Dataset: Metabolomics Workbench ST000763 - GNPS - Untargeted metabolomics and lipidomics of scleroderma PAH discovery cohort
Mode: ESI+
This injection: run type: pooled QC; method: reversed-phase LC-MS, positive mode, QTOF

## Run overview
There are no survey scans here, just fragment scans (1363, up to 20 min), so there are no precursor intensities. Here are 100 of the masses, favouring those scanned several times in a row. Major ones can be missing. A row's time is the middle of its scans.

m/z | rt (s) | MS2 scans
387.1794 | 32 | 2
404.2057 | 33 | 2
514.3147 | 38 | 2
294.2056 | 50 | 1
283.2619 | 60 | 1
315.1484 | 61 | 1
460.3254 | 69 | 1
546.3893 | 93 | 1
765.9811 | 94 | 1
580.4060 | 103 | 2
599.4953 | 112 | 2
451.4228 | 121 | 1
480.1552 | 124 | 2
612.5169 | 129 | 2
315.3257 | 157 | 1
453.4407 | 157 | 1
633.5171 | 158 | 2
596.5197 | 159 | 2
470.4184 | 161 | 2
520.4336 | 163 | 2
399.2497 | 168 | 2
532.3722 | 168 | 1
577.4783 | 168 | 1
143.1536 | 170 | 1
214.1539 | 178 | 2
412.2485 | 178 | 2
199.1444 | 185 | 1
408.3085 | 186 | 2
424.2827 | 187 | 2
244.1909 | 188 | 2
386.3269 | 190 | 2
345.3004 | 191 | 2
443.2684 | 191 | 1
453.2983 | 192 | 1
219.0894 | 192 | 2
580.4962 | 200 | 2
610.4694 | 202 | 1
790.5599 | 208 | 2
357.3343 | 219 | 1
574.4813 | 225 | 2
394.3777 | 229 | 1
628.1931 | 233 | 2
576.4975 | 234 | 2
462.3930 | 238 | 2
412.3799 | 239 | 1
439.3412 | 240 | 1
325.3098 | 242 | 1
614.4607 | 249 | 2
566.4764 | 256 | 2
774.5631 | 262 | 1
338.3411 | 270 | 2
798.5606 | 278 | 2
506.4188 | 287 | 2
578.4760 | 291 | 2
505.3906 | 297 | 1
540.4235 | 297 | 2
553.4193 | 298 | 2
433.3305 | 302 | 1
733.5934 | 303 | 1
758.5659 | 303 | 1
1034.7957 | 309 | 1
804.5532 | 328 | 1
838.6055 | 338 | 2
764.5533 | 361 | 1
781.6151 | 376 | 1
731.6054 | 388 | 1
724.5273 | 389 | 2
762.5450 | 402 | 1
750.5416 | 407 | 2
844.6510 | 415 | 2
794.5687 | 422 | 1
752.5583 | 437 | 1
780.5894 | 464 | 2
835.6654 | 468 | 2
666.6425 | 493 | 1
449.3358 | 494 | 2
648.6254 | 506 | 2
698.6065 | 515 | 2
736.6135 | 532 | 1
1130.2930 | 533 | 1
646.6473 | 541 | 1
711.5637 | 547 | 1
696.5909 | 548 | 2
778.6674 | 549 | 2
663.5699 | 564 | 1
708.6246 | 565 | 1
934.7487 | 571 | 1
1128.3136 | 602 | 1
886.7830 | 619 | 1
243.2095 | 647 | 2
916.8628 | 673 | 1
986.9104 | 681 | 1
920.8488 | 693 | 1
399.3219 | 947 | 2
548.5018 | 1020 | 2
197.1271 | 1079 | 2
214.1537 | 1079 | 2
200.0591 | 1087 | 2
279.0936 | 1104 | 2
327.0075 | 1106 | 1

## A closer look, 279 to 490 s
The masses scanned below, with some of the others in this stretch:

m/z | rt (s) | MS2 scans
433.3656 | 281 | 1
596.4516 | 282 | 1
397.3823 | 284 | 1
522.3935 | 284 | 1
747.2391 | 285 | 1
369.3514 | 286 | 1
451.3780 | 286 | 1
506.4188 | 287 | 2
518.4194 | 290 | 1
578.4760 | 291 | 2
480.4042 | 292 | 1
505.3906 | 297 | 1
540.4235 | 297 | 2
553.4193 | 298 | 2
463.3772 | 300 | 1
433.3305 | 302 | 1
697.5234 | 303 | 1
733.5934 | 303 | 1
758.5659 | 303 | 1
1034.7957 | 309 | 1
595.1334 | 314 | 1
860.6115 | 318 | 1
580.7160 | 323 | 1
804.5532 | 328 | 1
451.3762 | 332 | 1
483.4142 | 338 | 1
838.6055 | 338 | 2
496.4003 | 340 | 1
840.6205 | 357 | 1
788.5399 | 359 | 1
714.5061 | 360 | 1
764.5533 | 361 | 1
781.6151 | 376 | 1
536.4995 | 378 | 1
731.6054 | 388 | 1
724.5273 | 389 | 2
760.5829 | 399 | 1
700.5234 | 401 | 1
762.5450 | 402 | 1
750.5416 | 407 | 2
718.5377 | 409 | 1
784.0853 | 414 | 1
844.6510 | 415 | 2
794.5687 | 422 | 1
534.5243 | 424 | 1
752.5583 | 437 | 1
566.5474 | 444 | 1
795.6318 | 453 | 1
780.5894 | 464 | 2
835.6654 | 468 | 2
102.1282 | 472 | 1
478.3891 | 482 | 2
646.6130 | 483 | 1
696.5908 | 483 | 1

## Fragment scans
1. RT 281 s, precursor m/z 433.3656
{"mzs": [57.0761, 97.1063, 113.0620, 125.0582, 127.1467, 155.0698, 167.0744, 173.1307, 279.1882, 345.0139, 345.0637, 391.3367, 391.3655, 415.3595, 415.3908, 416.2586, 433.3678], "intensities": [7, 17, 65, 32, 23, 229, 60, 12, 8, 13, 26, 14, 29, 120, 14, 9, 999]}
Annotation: Formula candidates: C28H49O3+, score 0.17.

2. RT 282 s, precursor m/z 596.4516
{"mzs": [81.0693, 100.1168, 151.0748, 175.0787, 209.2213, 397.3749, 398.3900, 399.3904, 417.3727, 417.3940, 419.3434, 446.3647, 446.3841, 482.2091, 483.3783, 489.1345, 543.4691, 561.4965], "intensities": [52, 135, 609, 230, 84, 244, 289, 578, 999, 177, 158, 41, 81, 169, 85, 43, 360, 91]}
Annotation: Likely formula C34H58O7 ([M+NH4]+, ion C34H62NO7+). Class: Prenol lipids. A better scan would help confirm this.
Chance of each structure for C34H58O7 [M+NH4]+: Cc1c(OC2OC(CO)C(O)C(O)C2O)cc2c(c1C)OC(C)(CCCC(C)CCCC(C)CCCC(C)C)CC2 (in silico): 0.07; Cc1c(C)c2c(c(C3OC(CO)C(O)C(O)C3O)c1O)CCC(C)(CCCC(C)CCCC(C)CCCC(C)C)O2: 0.04; none of these: 0.89
Peak formulas, by exact mass: 81.0693 = C6H9+; 151.0748 = C9H11O2+; 398.3900 = C29H50+•; 417.3727 = C28H49O2+; 417.3940 = C25H53O4+; 446.3647 = C28H48NO3+; 446.3841 = C25H52NO5+

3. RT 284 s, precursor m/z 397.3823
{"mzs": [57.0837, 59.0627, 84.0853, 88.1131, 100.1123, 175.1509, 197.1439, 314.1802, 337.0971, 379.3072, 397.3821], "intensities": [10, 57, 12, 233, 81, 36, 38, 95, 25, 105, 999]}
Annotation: By mass alone: 100.1123 C6H14N+, 88.1131 C5H14N+.

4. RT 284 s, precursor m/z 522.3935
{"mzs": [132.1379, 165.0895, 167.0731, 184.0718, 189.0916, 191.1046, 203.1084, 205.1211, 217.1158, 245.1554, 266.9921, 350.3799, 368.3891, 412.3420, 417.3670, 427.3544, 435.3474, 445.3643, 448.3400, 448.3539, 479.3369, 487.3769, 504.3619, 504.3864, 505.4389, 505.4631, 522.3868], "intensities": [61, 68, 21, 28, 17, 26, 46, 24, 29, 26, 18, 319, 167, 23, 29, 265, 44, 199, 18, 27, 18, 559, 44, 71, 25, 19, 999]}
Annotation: Precursor loses H2O to 504.3864. By mass alone: 132.1379 C7H18NO+.

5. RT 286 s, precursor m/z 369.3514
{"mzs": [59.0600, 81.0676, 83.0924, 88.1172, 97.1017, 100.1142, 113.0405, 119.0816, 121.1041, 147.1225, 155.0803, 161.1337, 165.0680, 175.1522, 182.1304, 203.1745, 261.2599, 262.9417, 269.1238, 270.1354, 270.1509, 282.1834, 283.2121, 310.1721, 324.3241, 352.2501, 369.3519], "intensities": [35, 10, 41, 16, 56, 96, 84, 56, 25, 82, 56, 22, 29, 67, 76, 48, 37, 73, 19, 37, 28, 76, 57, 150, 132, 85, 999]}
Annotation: By mass alone: 161.1337 C12H17+, 119.0816 C4H11N2O2+, 97.1017 C7H13+, 59.0600 C2H7N2+.

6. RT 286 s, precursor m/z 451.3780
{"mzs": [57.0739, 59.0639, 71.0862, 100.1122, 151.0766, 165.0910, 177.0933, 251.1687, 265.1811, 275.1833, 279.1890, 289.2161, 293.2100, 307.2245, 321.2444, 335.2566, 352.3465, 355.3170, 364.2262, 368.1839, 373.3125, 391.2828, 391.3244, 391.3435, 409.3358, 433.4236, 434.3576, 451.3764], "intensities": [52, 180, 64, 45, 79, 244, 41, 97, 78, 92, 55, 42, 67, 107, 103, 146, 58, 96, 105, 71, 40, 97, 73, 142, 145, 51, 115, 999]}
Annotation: By mass alone: 100.1122 C6H14N+, 71.0862 C5H11+.

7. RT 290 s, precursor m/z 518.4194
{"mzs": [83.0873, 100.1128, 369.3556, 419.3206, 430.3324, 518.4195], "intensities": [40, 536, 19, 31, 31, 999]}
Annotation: Formula candidates: C32H56NO4+, score 0.51. Under C32H56NO4+: assigned product ions: 430.3324 C27H44NO3+, 100.1128 C6H14N+.

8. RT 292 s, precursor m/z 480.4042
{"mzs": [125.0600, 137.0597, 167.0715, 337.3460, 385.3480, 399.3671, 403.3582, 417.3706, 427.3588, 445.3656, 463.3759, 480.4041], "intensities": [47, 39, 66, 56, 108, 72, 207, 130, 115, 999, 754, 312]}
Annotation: The ion is C29H54NO4+.
Peak formulas, by exact mass: 125.0600 = C7H9O2+; 167.0715 = C9H11O3+; 337.3460 = C23H45O+; 385.3480 = C27H45O+; 403.3582 = C27H47O2+ (C2H7NO2 lost); 417.3706 = C28H49O2+ (CH5NO2 lost); 427.3588 = C29H47O2+ (2 H2O + NH3 lost); 445.3656 = C29H49O3+ (H2O + NH3 lost); 463.3759 = C29H51O4+ (NH3 lost); 480.4041 = C29H54NO4+ (precursor)

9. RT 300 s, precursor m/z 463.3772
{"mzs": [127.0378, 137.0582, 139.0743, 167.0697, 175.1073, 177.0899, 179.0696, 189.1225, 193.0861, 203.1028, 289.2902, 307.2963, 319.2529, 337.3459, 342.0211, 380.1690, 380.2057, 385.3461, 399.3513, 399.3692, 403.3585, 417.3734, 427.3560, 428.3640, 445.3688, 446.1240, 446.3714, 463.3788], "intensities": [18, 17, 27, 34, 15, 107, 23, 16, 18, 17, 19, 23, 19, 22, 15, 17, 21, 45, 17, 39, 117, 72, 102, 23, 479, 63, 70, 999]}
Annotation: Likely formula C29H50O4 ([M+H]+, ion C29H51O4+).
Chance of each structure for C29H50O4 [M+H]+: CC1=C(C)C(=O)C2(CCC(C)(O)CCCC(C)CCCC(C)CCCC(C)C)OC2(C)C1=O: 0.12; Alpha-Tocospiro A, CC(=O)C1(O)C(C)=C(C)C(=O)C12CCC(C)(CCCC(C)CCCC(C)CCCC(C)C)O2: 0.11; CC1=C(CCC(C)(O)CCCC(C)CCCC(C)CCCC(C)C)C(=O)C2(C)OC2(C)C1=O: 0.11; CC(=O)C12OC(C)(CCCC(C)CCCC(C)CCCC(C)C)CCC1(O)C(=O)C(C)=C2C: 0.05; CC1=C2CCC(C)(CCCC(C)CCCC(C)CCCC(C)C)OC23OC3(C)C(C)(O)C1=O: 0.03; none of these: 0.58
Peak formulas, by exact mass: 167.0697 = C9H11O3+; 179.0696 = C10H11O3+; 337.3459 = C23H45O+; 385.3461 = C27H45O+ (C2H6O3 lost); 403.3585 = C27H47O2+ (C2H4O2 lost); 417.3734 = C28H49O2+ (CH2O2 lost); 427.3560 = C29H47O2+ (2 H2O lost); 445.3688 = C29H49O3+ (H2O lost); 463.3788 = C29H51O4+ (precursor)

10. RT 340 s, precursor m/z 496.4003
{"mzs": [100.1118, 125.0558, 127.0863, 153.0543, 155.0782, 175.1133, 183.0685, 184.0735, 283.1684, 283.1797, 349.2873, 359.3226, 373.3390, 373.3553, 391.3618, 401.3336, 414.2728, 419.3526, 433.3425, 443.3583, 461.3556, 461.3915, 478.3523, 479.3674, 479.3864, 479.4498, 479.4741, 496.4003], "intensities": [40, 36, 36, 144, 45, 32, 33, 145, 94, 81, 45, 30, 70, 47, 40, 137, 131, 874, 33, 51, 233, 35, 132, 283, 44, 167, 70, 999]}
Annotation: Tentative composition C29H54NO5+.

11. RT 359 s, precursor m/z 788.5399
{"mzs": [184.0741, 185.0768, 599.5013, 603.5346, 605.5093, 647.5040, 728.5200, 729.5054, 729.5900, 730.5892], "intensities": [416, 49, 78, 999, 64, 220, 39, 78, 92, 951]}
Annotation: Lipid: PS 36:2 (C42H78NO10P, [M+H]+).
Peak formulas, by exact mass: 599.5013 = C39H67O4+; 603.5346 = C39H71O4+; 647.5040 = C36H72O7P+; 729.5054 = C40H74O9P+ (C2H5NO lost)

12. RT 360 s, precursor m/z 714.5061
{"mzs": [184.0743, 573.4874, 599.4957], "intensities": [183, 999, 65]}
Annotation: The ion is C39H73NO8P+. Class: Glycerophospholipids.
Peak formulas, by exact mass: 184.0743 = C5H15NO4P+; 573.4874 = C37H65O4+

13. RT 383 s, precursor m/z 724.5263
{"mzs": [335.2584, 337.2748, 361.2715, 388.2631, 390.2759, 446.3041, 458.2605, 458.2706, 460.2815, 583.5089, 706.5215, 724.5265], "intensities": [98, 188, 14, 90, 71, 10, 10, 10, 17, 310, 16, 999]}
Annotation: Tentatively the lipid PE O-36:5 (C41H74NO7P, [M+H]+).
Peak formulas, by exact mass: 335.2584 = C21H35O3+; 337.2748 = C21H37O3+; 390.2759 = C20H41NO4P+; 460.2815 = C23H43NO6P+; 583.5089 = C39H67O3+; 706.5215 = C41H73NO6P+ (H2O lost); 724.5265 = C41H75NO7P+ (precursor)

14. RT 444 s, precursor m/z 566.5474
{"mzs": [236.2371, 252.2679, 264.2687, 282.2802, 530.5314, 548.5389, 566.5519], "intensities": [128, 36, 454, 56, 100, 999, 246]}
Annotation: Lipid: Cer 18:1;O2/18:0 (C36H71NO3, [M+H]+).
Peak formulas, by exact mass: 236.2371 = C16H30N+; 264.2687 = C18H34N+; 282.2802 = C18H36NO+; 530.5314 = C36H68NO+ (2 H2O lost); 548.5389 = C36H70NO2+ (H2O lost); 566.5519 = C36H72NO3+ (precursor)

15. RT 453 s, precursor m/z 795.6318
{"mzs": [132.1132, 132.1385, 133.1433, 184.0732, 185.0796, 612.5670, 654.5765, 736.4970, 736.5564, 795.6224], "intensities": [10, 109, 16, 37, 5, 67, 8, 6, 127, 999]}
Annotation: By mass alone: 132.1385 C7H18NO+, 132.1132 C5H14N3O+.

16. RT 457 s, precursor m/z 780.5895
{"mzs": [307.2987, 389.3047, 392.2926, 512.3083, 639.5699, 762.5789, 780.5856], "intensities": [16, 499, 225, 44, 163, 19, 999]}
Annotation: Tentatively the lipid PE O-40:5 (C45H82NO7P, [M+H]+).
Peak formulas, by exact mass: 389.3047 = C25H41O3+; 639.5699 = C43H75O3+; 780.5856 = C45H83NO7P+ (precursor)

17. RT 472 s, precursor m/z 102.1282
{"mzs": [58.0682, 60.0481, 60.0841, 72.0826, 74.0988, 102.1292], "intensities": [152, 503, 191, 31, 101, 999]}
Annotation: Tentative composition C6H16N+.

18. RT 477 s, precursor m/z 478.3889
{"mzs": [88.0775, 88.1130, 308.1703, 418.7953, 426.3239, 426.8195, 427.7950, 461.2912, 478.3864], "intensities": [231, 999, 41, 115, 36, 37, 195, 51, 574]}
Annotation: The ion is C29H52NO4+. A better scan would help confirm this.
Peak formulas, by exact mass: 88.1130 = C5H14N+; 478.3864 = C29H52NO4+ (precursor)

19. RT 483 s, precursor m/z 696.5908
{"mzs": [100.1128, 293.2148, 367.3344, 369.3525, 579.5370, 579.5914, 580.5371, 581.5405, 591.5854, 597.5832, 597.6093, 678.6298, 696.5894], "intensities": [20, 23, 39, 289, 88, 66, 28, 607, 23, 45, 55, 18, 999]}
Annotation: Tentative composition C45H78NO4+.
Peak formulas, by exact mass: 367.3344 = C27H43+; 369.3525 = C27H45+; 579.5370 = C37H71O4+; 696.5894 = C45H78NO4+ (precursor)

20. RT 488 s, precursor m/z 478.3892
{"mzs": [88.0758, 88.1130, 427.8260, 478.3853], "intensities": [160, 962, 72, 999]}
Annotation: Formula candidates: C29H52NO4+, score 0.63. The first would be C29H51NO4 as [M+H]+. Under C29H52NO4+: assigned product ions: 88.1130 C5H14N+, 88.0758 C4H10NO+.

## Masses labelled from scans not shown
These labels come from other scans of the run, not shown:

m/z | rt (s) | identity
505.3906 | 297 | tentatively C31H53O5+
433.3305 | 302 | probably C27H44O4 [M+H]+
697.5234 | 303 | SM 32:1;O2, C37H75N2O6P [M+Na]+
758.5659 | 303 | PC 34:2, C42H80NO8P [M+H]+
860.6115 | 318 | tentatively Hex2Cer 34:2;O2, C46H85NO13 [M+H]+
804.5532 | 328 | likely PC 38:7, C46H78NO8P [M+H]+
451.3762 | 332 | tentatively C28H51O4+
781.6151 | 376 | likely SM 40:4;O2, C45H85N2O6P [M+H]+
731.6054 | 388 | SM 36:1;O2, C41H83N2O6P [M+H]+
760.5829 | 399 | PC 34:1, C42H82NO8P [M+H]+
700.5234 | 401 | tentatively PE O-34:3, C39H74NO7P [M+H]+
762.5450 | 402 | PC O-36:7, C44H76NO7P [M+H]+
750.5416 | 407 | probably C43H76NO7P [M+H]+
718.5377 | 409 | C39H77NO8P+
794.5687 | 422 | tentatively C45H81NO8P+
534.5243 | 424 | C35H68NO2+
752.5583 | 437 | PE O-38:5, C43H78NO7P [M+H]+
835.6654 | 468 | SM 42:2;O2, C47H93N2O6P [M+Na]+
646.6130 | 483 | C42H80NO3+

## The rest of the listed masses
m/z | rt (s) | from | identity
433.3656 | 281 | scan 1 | unknown
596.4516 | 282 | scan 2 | probably C34H58O7 [M+NH4]+
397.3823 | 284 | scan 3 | unknown
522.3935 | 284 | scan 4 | unknown
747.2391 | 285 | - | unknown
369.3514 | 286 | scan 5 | unknown
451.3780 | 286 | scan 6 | unknown
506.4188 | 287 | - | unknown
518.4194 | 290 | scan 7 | unknown
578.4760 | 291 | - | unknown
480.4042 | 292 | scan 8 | C29H54NO4+
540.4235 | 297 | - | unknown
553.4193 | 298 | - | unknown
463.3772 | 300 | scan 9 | probably C29H50O4 [M+H]+
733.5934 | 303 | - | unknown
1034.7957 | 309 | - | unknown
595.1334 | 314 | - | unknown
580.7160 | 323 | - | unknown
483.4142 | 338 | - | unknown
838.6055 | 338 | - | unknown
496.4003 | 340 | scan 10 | tentatively C29H54NO5+
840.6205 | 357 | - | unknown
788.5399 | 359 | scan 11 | PS 36:2, C42H78NO10P [M+H]+
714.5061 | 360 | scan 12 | C39H73NO8P+
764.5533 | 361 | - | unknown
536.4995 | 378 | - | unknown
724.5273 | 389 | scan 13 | tentatively PE O-36:5, C41H74NO7P [M+H]+
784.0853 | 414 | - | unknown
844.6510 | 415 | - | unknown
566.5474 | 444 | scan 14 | Cer 18:1;O2/18:0, C36H71NO3 [M+H]+
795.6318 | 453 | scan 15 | unknown
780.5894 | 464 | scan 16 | tentatively PE O-40:5, C45H82NO7P [M+H]+
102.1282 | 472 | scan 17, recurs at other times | tentatively C6H16N+ (perhaps background, or a peak's tail)
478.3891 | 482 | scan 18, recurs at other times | probably C29H52NO4+ (perhaps background, or a peak's tail)
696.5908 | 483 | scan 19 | tentatively C45H78NO4+